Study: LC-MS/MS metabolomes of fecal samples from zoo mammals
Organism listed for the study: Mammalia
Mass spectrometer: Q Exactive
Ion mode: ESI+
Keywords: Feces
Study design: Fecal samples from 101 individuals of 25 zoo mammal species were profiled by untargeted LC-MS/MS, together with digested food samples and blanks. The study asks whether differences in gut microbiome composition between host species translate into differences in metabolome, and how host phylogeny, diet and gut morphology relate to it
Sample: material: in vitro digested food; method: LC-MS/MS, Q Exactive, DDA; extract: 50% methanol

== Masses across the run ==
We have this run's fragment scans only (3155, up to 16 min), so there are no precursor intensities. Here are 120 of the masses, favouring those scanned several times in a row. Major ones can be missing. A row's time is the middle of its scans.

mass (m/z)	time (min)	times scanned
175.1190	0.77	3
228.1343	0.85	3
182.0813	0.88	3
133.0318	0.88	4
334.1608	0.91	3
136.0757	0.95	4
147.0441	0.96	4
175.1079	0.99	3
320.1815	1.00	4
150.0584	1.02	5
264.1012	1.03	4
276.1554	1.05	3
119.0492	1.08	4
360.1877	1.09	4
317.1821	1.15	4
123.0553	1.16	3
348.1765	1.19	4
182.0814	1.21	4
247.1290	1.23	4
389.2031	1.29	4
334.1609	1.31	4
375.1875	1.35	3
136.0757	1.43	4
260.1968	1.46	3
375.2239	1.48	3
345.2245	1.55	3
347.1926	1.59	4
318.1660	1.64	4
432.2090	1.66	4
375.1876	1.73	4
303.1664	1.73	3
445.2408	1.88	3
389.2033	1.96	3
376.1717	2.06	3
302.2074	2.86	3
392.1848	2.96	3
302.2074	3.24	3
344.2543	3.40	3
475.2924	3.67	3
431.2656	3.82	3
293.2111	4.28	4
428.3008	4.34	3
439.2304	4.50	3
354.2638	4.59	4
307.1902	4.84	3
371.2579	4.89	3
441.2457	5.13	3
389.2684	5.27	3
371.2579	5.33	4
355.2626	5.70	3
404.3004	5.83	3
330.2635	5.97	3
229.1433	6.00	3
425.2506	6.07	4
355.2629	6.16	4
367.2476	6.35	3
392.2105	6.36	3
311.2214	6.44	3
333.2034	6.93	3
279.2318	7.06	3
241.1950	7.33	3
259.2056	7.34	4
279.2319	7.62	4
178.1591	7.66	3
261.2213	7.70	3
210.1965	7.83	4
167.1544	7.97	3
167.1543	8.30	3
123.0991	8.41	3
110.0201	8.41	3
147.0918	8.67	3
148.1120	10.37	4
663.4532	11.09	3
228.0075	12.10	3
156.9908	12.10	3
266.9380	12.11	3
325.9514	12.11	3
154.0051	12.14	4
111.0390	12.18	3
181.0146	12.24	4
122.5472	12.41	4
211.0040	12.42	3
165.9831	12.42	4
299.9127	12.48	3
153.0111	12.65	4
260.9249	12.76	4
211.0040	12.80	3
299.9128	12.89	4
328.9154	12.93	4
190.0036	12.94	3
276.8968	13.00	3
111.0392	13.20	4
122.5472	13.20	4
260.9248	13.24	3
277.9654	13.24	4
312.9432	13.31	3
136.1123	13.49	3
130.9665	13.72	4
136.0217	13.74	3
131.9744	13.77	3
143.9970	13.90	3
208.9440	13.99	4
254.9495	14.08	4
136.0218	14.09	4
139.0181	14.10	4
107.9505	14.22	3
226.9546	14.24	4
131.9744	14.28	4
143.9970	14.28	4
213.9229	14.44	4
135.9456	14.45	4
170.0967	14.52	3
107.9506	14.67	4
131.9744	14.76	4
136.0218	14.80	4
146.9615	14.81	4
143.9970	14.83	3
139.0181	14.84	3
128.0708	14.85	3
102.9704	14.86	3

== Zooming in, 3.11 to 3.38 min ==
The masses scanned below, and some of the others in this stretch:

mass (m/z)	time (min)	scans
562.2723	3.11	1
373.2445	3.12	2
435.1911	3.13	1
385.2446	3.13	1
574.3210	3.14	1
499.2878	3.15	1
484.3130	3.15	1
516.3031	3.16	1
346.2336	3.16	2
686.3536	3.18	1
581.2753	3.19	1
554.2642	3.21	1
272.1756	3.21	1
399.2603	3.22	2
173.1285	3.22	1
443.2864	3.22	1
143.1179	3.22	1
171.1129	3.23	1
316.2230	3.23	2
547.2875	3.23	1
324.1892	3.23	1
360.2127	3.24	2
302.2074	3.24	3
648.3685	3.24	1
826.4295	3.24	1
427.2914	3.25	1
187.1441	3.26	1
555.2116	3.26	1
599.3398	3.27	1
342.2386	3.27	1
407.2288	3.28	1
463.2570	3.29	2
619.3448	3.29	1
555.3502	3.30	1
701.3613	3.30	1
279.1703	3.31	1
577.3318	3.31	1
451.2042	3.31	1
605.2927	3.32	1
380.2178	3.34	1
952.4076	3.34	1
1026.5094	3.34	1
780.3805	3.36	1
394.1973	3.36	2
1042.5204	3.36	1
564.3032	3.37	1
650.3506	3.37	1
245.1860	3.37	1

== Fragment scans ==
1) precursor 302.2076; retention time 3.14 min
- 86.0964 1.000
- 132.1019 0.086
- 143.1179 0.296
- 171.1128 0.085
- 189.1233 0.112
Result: Likely formula C14H27N3O4 ([M+H]+, ion C14H28N3O4+). Estimated probability 0.99.
Peak formulas, by exact mass:
  86.0964 = C5H12N+
  132.1019 = C6H14NO2+ (C8H14N2O2 lost)
  143.1179 = C7H15N2O+ (C7H13NO3 lost)
  171.1128 = C8H15N2O2+ (C6H13NO2 lost)
  189.1233 = C8H17N2O3+ (C6H11NO lost)
Possible structures for C14H27N3O4 [M+H]+ (probability):
  Gly-Ile-Ile, CCC(C)C(NC(=O)C(NC(=O)CN)C(C)CC)C(=O)O, p=17%
  Gly-Leu-Ile, CCC(C)C(NC(=O)C(CC(C)C)NC(=O)CN)C(=O)O, p=5%
  Gly-Ile-Leu, CCC(C)C(NC(=O)CN)C(=O)NC(CC(C)C)C(=O)O, p=4%
  none of these, p=74%

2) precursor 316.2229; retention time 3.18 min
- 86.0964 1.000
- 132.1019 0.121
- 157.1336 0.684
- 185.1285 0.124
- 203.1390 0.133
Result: Likely formula C15H29N3O4 ([M+H]+, ion C15H30N3O4+). Estimated probability 0.99.
Peak formulas, by exact mass:
  86.0964 = C5H12N+
  132.1019 = C6H14NO2+ (C9H16N2O2 lost)
  157.1336 = C8H17N2O+ (C7H13NO3 lost)
  185.1285 = C9H17N2O2+ (C6H13NO2 lost)
  203.1390 = C9H19N2O3+ (C6H11NO lost)
Possible structures for C15H29N3O4 [M+H]+ (probability):
  Ala-Ile-Ile, CCC(C)C(NC(=O)C(NC(=O)C(C)N)C(C)CC)C(=O)O, p=8%
  Ala-Ile-Leu, CCC(C)C(NC(=O)C(C)N)C(=O)NC(CC(C)C)C(=O)O, p=6%
  Ala-Leu-Ile, CCC(C)C(NC(=O)C(CC(C)C)NC(=O)C(C)N)C(=O)O, p=5%
  Ala-Leu-Leu, CC(C)CC(NC(=O)C(CC(C)C)NC(=O)C(C)N)C(=O)O, p=3%
  none of these, p=78%

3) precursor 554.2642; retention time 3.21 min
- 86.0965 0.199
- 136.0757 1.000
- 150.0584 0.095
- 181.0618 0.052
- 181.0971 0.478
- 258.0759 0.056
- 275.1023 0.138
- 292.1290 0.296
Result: The ion is C25H40N5O7S+. Estimated probability 1.00. Likely class: Polypeptides.
Peak formulas, by exact mass:
  86.0965 = C5H12N+
  136.0757 = C8H10NO+
  150.0584 = C5H12NO2S+
  181.0971 = C9H13N2O2+
  292.1290 = C14H18N3O4+

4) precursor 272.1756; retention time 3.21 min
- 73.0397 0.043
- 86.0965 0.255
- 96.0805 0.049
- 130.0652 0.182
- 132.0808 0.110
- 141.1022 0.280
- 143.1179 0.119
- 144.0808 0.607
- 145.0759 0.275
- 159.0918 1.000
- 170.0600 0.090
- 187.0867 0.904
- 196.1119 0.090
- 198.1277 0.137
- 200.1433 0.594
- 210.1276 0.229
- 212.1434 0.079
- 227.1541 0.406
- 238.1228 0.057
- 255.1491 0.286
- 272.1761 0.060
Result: The ion is C16H22N3O+. Estimated probability 0.94.
Peak formulas, by exact mass:
  73.0397 = C2H5N2O+ (C14H17N lost)
  86.0965 = C5H12N+ (C11H10N2O lost)
  96.0805 = C6H10N+ (C10H12N2O lost)
  130.0652 = C9H8N+ (C7H14N2O lost)
  132.0808 = C9H10N+ (C7H12N2O lost)
  141.1022 = C7H13N2O+ (C9H9N lost)
  143.1179 = C7H15N2O+ (C9H7N lost)
  144.0808 = C10H10N+ (C6H12N2O lost)
  145.0759 = C9H9N2+ (C7H13NO lost)
  159.0918 = C10H11N2+ (C6H11NO lost)
  170.0600 = C11H8NO+ (C5H14N2 lost)
  187.0867 = C11H11N2O+ (C5H11N lost)
  196.1119 = C14H14N+ (C2H8N2O lost)
  198.1277 = C14H16N+ (C2H6N2O lost)
  200.1433 = C14H18N+ (C2H4N2O lost)
  210.1276 = C15H16N+ (CH6N2O lost)
  212.1434 = C15H18N+ (CH4N2O lost)
  227.1541 = C15H19N2+ (CH3NO lost)
  255.1491 = C16H19N2O+ (NH3 lost)
  272.1761 = C16H22N3O+ precursor

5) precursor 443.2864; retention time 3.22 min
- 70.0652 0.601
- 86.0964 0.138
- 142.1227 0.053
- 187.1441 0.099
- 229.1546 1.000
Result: Likely formula C21H38N4O6 ([M+H]+, ion C21H39N4O6+). Estimated probability 0.99.
Peak formulas, by exact mass:
  70.0652 = C4H8N+
  86.0964 = C5H12N+
  142.1227 = C8H16NO+
  187.1441 = C9H19N2O2+
  229.1546 = C11H21N2O3+

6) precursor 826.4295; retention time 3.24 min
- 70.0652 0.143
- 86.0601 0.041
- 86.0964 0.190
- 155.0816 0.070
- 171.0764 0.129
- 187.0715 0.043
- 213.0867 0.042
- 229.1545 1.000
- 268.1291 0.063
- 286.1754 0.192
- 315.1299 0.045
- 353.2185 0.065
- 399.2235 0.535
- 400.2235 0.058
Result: Small ions: 171.0764 C7H11N2O3+, 155.0816 C7H11N2O2+, 86.0964 C5H12N+, 70.0652 C4H8N+. Possible markers: 86.0964 (leucine or isoleucine immonium).

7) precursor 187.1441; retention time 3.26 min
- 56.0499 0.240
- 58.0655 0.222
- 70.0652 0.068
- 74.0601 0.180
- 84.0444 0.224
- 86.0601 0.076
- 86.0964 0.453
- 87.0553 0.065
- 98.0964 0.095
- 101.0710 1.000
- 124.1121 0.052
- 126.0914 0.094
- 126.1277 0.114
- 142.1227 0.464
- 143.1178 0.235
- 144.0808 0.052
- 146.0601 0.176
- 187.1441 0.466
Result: The ion is C9H19N2O2+. May be an in-source fragment. Estimated probability 0.99.
Peak formulas, by exact mass:
  56.0499 = C3H6N+ (C6H13NO2 lost)
  58.0655 = C3H8N+ (C6H11NO2 lost)
  70.0652 = C4H8N+ (C5H11NO2 lost)
  74.0601 = C3H8NO+ (C6H11NO lost)
  84.0444 = C4H6NO+ (C5H13NO lost)
  86.0601 = C4H8NO+ (C5H11NO lost)
  86.0964 = C5H12N+ (C4H7NO2 lost)
  87.0553 = C3H7N2O+ (C6H12O lost)
  98.0964 = C6H12N+ (C3H7NO2 lost)
  101.0710 = C4H9N2O+ (C5H10O lost)
  124.1121 = C8H14N+ (CH5NO2 lost)
  126.0914 = C7H12NO+ (C2H7NO lost)
  126.1277 = C8H16N+ (CH3NO2 lost)
  142.1227 = C8H16NO+ (CH3NO lost)
  143.1178 = C7H15N2O+ (C2H4O lost)
  187.1441 = C9H19N2O2+ precursor

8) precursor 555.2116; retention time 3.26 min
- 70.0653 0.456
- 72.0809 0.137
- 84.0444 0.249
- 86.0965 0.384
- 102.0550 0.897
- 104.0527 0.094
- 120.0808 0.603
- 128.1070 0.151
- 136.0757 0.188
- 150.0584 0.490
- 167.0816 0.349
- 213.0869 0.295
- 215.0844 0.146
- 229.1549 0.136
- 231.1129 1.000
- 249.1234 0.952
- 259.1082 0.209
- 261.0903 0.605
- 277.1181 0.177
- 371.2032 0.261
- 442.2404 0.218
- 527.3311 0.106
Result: Ion formula probably C24H35N4O9S+. Estimated probability 0.64.
Peak formulas, by exact mass:
  70.0653 = C4H8N+
  72.0809 = C4H10N+
  84.0444 = C4H6NO+
  86.0965 = C5H12N+
  102.0550 = C4H8NO2+
  104.0527 = C4H10NS+
  120.0808 = C8H10N+
  128.1070 = C7H14NO+
  136.0757 = C8H10NO+
  150.0584 = C5H12NO2S+
  167.0816 = C8H11N2O2+
  213.0869 = C9H13N2O4+
  215.0844 = C9H15N2O2S+
  229.1549 = C11H21N2O3+
  231.1129 = C13H15N2O2+
  249.1234 = C13H17N2O3+
  259.1082 = C14H15N2O3+
  277.1181 = C14H17N2O4+

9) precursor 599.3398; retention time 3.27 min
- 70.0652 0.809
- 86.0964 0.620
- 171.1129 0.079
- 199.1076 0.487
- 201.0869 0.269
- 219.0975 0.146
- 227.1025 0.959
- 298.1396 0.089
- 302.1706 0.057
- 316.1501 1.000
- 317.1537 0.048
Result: The ion is C27H47N6O9+. Estimated probability 0.99. Likely class: Polypeptides.
Peak formulas, by exact mass:
  70.0652 = C4H8N+
  86.0964 = C5H12N+
  171.1129 = C8H15N2O2+
  199.1076 = C9H15N2O3+
  201.0869 = C8H13N2O4+
  219.0975 = C8H15N2O5+
  227.1025 = C10H15N2O4+
  298.1396 = C13H20N3O5+
  302.1706 = C13H24N3O5+
  316.1501 = C13H22N3O6+

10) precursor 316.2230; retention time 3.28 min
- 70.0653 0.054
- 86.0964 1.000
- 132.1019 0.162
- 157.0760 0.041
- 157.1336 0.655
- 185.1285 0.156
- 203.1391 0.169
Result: Likely formula C15H29N3O4 ([M+H]+, ion C15H30N3O4+). Estimated probability 0.98.
Peak formulas, by exact mass:
  70.0653 = C4H8N+
  86.0964 = C5H12N+
  132.1019 = C6H14NO2+ (C9H16N2O2 lost)
  157.0760 = C10H9N2+
  157.1336 = C8H17N2O+ (C7H13NO3 lost)
  185.1285 = C9H17N2O2+ (C6H13NO2 lost)
  203.1391 = C9H19N2O3+ (C6H11NO lost)
Possible structures for C15H29N3O4 [M+H]+ (probability):
  Ala-Ile-Ile, CCC(C)C(NC(=O)C(NC(=O)C(C)N)C(C)CC)C(=O)O, p=8%
  Ala-Ile-Leu, CCC(C)C(NC(=O)C(C)N)C(=O)NC(CC(C)C)C(=O)O, p=6%
  Ala-Leu-Ile, CCC(C)C(NC(=O)C(CC(C)C)NC(=O)C(C)N)C(=O)O, p=5%
  Ala-Leu-Leu, CC(C)CC(NC(=O)C(CC(C)C)NC(=O)C(C)N)C(=O)O, p=3%
  none of these, p=78%

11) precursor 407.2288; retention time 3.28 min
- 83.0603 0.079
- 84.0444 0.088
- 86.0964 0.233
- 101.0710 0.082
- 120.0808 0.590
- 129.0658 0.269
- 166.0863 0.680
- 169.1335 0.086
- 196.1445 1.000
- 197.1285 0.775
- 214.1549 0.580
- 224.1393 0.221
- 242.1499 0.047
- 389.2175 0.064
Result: Likely formula C20H30N4O5 ([M+H]+, ion C20H31N4O5+). Estimated probability 0.99. Likely class: Polypeptides.
Peak formulas, by exact mass:
  83.0603 = C4H7N2+
  84.0444 = C4H6NO+
  86.0964 = C5H12N+
  101.0710 = C4H9N2O+
  120.0808 = C8H10N+
  129.0658 = C5H9N2O2+
  166.0863 = C9H12NO2+
  169.1335 = C9H17N2O+
  196.1445 = C10H18N3O+
  197.1285 = C10H17N2O2+
  214.1549 = C10H20N3O2+ (C10H11NO3 lost)
  224.1393 = C11H18N3O2+ (C9H13NO3 lost)
  242.1499 = C11H20N3O3+ (C9H11NO2 lost)
  389.2175 = C20H29N4O4+ (H2O lost)
Possible structures for C20H30N4O5 [M+H]+ (probability):
  Gln-Leu-Phe, CC(C)CC(NC(=O)C(N)CCC(N)=O)C(=O)NC(Cc1ccccc1)C(=O)O, p=43%
  Gln-Ile-Phe, CCC(C)C(NC(=O)C(N)CCC(N)=O)C(=O)NC(Cc1ccccc1)C(=O)O, p=12%
  none of these, p=45%

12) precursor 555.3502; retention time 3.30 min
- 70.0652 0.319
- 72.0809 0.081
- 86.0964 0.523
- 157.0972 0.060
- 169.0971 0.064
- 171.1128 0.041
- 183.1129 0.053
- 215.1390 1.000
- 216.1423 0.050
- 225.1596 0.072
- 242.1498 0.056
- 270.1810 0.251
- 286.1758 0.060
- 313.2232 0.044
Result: Likely formula C26H46N6O7 ([M+H]+, ion C26H47N6O7+). Estimated probability 0.99. Likely class: Polypeptides.
Peak formulas, by exact mass:
  70.0652 = C4H8N+
  72.0809 = C4H10N+
  86.0964 = C5H12N+
  157.0972 = C7H13N2O2+
  169.0971 = C8H13N2O2+
  171.1128 = C8H15N2O2+
  183.1129 = C9H15N2O2+
  215.1390 = C10H19N2O3+
  225.1596 = C12H21N2O2+
  242.1498 = C11H20N3O3+
  270.1810 = C13H24N3O3+
  286.1758 = C13H24N3O4+
  313.2232 = C15H29N4O3+

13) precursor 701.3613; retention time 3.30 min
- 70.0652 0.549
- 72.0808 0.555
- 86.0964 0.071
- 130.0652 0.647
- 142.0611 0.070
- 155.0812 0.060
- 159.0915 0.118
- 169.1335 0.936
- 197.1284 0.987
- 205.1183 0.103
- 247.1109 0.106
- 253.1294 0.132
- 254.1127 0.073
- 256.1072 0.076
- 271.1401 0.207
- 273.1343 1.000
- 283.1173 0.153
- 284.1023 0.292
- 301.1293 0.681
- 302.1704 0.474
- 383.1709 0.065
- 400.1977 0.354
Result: Likely formula C33H48N8O9 ([M+H]+, ion C33H49N8O9+). Estimated probability 0.98. Likely class: Polypeptides.
Peak formulas, by exact mass:
  70.0652 = C4H8N+
  72.0808 = C4H10N+
  86.0964 = C5H12N+
  130.0652 = C9H8N+
  142.0611 = C5H8N3O2+
  155.0812 = C7H11N2O2+
  159.0915 = C10H11N2+
  169.1335 = C9H17N2O+
  197.1284 = C10H17N2O2+
  205.1183 = C8H17N2O4+
  253.1294 = C11H17N4O3+
  254.1127 = C11H16N3O4+
  256.1072 = C14H14N3O2+
  271.1401 = C11H19N4O4+
  273.1343 = C14H17N4O2+
  283.1173 = C14H19O6+
  284.1023 = C15H14N3O3+
  301.1293 = C15H17N4O3+
  302.1704 = C13H24N3O5+
Possible structures for C33H48N8O9 [M+H]+ (probability):
  CC(C)C(NC(=O)C1CCCN1C(=O)C(NC(=O)C(Cc1c[nH]c2ccccc12)NC(=O)C(N)CC(N)=O)C(C)C)C(=O)NC(CO)C(=O)O (in silico), p=13%
  none of these, p=87%

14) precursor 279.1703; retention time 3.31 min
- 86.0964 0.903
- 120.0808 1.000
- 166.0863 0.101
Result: The ion is C15H23N2O3+. Estimated probability 1.00. Likely class: Carboxylic acids and derivatives. May be an in-source fragment.
Peak formulas, by exact mass:
  86.0964 = C5H12N+ (C10H11NO3 lost)
  120.0808 = C8H10N+ (C7H13NO3 lost)
  166.0863 = C9H12NO2+ (C6H11NO lost)

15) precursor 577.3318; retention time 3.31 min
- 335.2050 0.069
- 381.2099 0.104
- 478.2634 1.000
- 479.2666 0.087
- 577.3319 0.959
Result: Appears at about the same time as scan 12, and the two masses fit one molecule, C26H46N6O7, as [M+H]+ there and [M+Na]+ here. That would make the ion C26H46N6NaO7+.
Peak formulas, by exact mass:
  335.2050 = C15H28N4NaO3+
  478.2634 = C21H37N5NaO6+ (C5H9NO lost)
  577.3319 = C26H46N6NaO7+ precursor

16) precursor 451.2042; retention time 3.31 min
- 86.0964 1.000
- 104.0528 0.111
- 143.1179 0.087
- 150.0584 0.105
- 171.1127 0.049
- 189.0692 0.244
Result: Likely formula C18H34N4O5S2 ([M+H]+, ion C18H35N4O5S2+). Estimated probability 0.99. Likely class: Polypeptides.
Peak formulas, by exact mass:
  86.0964 = C5H12N+
  104.0528 = C4H10NS+
  143.1179 = C7H15N2O+
  150.0584 = C5H12NO2S+
  171.1127 = C8H15N2O2+
Possible structures for C18H34N4O5S2 [M+H]+ (probability):
  CCC(C)C(NC(=O)CNC(=O)C(N)CCSC)C(=O)NC(CCSC)C(=O)O (in silico), p=12%
  CSCCC(N)C(=O)NCC(=O)NC(CC(C)C)C(=O)NC(CCSC)C(=O)O (in silico), p=3%
  none of these, p=85%

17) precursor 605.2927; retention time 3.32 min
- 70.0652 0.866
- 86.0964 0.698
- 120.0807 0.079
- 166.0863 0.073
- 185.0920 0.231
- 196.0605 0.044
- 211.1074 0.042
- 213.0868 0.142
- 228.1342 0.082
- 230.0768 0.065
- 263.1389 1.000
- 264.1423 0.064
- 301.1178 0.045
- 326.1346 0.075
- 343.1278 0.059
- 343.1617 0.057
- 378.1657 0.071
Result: Likely formula C28H40N6O9 ([M+H]+, ion C28H41N6O9+). Estimated probability 0.98. Likely class: Polypeptides.
Peak formulas, by exact mass:
  70.0652 = C4H8N+
  86.0964 = C5H12N+
  120.0807 = C8H10N+
  166.0863 = C9H12NO2+
  185.0920 = C8H13N2O3+
  196.0605 = C9H10NO4+
  211.1074 = C10H15N2O3+
  213.0868 = C9H13N2O4+
  228.1342 = C10H18N3O3+
  230.0768 = C8H12N3O5+
  263.1389 = C14H19N2O3+
  301.1178 = C16H17N2O4+
  326.1346 = C14H20N3O6+
  343.1617 = C14H23N4O6+
  378.1657 = C18H24N3O6+
Possible structures for C28H40N6O9 [M+H]+ (probability):
  CCC(C)C(N)C(=O)NC(CC(N)=O)C(=O)NC(CC(=O)O)C(=O)N1CCCC1C(=O)NC(Cc1ccccc1)C(=O)O (in silico), p=17%
  none of these, p=83%

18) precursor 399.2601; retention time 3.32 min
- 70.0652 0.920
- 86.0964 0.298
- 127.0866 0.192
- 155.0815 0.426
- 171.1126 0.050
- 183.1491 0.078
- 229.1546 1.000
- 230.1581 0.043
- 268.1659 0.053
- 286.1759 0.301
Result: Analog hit: diprotin A | CCC(C)C(N)C(=O)N1CCCC1C(=O)NC(C(=O)O)C(C)CC | [M+H]+ | delta +57.0215 | +C2H3NO. Ion C19H35N4O5+, neutral C19H34N4O5. The formula is firmer than the structure.
Peak formulas, by exact mass:
  70.0652 = C4H8N+
  86.0964 = C5H12N+
  127.0866 = C6H11N2O+
  155.0815 = C7H11N2O2+
  183.1491 = C10H19N2O+
  229.1546 = C11H21N2O3+ (C8H14N2O2 lost)
  268.1659 = C13H22N3O3+ (C6H13NO2 lost)
  286.1759 = C13H24N3O4+ (C6H11NO lost)

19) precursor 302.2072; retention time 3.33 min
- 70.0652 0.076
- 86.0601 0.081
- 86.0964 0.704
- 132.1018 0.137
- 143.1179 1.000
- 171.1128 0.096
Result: Likely formula C14H27N3O4 ([M+H]+, ion C14H28N3O4+). Estimated probability 0.99.
Peak formulas, by exact mass:
  70.0652 = C4H8N+
  86.0601 = C4H8NO+
  86.0964 = C5H12N+
  132.1018 = C6H14NO2+ (C8H14N2O2 lost)
  143.1179 = C7H15N2O+ (C7H13NO3 lost)
  171.1128 = C8H15N2O2+ (C6H13NO2 lost)
Possible structures for C14H27N3O4 [M+H]+ (probability):
  Gly-Ile-Ile, CCC(C)C(NC(=O)C(NC(=O)CN)C(C)CC)C(=O)O, p=17%
  Gly-Leu-Ile, CCC(C)C(NC(=O)C(CC(C)C)NC(=O)CN)C(=O)O, p=5%
  Gly-Ile-Leu, CCC(C)C(NC(=O)CN)C(=O)NC(CC(C)C)C(=O)O, p=4%
  none of these, p=74%

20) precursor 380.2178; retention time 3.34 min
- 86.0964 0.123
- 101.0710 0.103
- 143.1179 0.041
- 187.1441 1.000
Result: Likely formula C19H29N3O5 ([M+H]+, ion C19H30N3O5+). Estimated probability 1.00. Likely class: Polypeptides.
Peak formulas, by exact mass:
  86.0964 = C5H12N+
  101.0710 = C4H9N2O+
  143.1179 = C7H15N2O+
  187.1441 = C9H19N2O2+ (C10H11NO3 lost)
Possible structures for C19H29N3O5 [M+H]+ (probability):
  Thr-Ile-Phe, CCC(C)C(NC(=O)C(N)C(C)O)C(=O)NC(Cc1ccccc1)C(=O)O, p=44%
  Thr-Leu-Phe, CC(C)CC(NC(=O)C(N)C(C)O)C(=O)NC(Cc1ccccc1)C(=O)O, p=7%
  none of these, p=49%

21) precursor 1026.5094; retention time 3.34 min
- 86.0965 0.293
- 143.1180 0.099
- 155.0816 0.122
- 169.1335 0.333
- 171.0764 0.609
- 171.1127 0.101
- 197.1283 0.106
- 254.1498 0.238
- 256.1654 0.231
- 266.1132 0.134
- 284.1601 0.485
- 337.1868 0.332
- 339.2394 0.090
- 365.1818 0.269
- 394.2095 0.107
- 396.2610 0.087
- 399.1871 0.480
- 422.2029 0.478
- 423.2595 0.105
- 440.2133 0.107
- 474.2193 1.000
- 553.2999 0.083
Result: Small ions: 171.1127 C8H15N2O2+, 171.0764 C7H11N2O3+, 169.1335 C9H17N2O+, 155.0816 C7H11N2O2+, 143.1180 C7H15N2O+, 86.0965 C5H12N+. Possible markers: 86.0965 (leucine or isoleucine immonium).

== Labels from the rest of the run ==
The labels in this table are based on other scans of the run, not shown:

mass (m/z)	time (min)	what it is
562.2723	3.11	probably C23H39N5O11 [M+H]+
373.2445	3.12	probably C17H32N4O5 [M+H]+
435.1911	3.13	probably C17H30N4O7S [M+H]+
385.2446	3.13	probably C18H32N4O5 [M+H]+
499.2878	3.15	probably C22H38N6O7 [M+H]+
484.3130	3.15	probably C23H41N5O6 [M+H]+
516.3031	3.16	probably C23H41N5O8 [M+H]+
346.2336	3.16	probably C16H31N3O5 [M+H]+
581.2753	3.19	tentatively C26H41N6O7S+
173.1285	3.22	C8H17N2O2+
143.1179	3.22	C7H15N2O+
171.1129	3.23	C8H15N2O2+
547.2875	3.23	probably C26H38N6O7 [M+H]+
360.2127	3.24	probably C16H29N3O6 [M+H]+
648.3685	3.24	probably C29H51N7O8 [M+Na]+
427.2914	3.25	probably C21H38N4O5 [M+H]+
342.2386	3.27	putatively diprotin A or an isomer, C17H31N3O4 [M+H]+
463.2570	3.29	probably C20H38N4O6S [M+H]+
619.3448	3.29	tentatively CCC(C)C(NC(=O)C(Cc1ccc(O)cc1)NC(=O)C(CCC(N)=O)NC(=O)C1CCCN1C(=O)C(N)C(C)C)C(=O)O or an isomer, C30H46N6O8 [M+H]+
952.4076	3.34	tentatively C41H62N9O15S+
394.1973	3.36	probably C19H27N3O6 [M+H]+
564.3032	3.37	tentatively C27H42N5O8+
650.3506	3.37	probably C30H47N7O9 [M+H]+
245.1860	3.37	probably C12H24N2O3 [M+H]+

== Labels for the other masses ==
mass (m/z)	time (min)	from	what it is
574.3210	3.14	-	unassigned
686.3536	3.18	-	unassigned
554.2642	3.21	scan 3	C25H40N5O7S+
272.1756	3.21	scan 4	C16H22N3O+
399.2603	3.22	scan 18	probably C19H34N4O5 [M+H]+
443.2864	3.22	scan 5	probably C21H38N4O6 [M+H]+
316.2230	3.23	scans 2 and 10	probably C15H29N3O4 [M+H]+
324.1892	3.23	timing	probably [M+Na]+ of the molecule that gives 302.2074 (C14H27N3O4)
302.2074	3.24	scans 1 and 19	probably C14H27N3O4 [M+H]+
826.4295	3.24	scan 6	unassigned
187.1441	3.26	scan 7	C9H19N2O2+
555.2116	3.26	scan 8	tentatively C24H35N4O9S+
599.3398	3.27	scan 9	C27H47N6O9+
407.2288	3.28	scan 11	probably C20H30N4O5 [M+H]+
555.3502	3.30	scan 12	probably C26H46N6O7 [M+H]+
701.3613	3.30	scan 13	probably C33H48N8O9 [M+H]+
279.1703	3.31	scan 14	C15H23N2O3+
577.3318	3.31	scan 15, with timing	probably [M+Na]+ of the molecule that gives 555.3502 (C26H46N6O7)
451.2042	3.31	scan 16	probably C18H34N4O5S2 [M+H]+
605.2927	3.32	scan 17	probably C28H40N6O9 [M+H]+
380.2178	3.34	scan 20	probably C19H29N3O5 [M+H]+
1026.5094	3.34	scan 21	unassigned
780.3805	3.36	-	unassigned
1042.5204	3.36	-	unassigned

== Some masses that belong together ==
- At 3.24 min, 2 masses probably come from one molecule, C14H27N3O4: 302.2074 [M+H]+ and 324.1892 [M+Na]+.
- At 3.30 min, 2 masses probably come from one molecule, C26H46N6O7: 555.3502 [M+H]+ and 577.3318 [M+Na]+.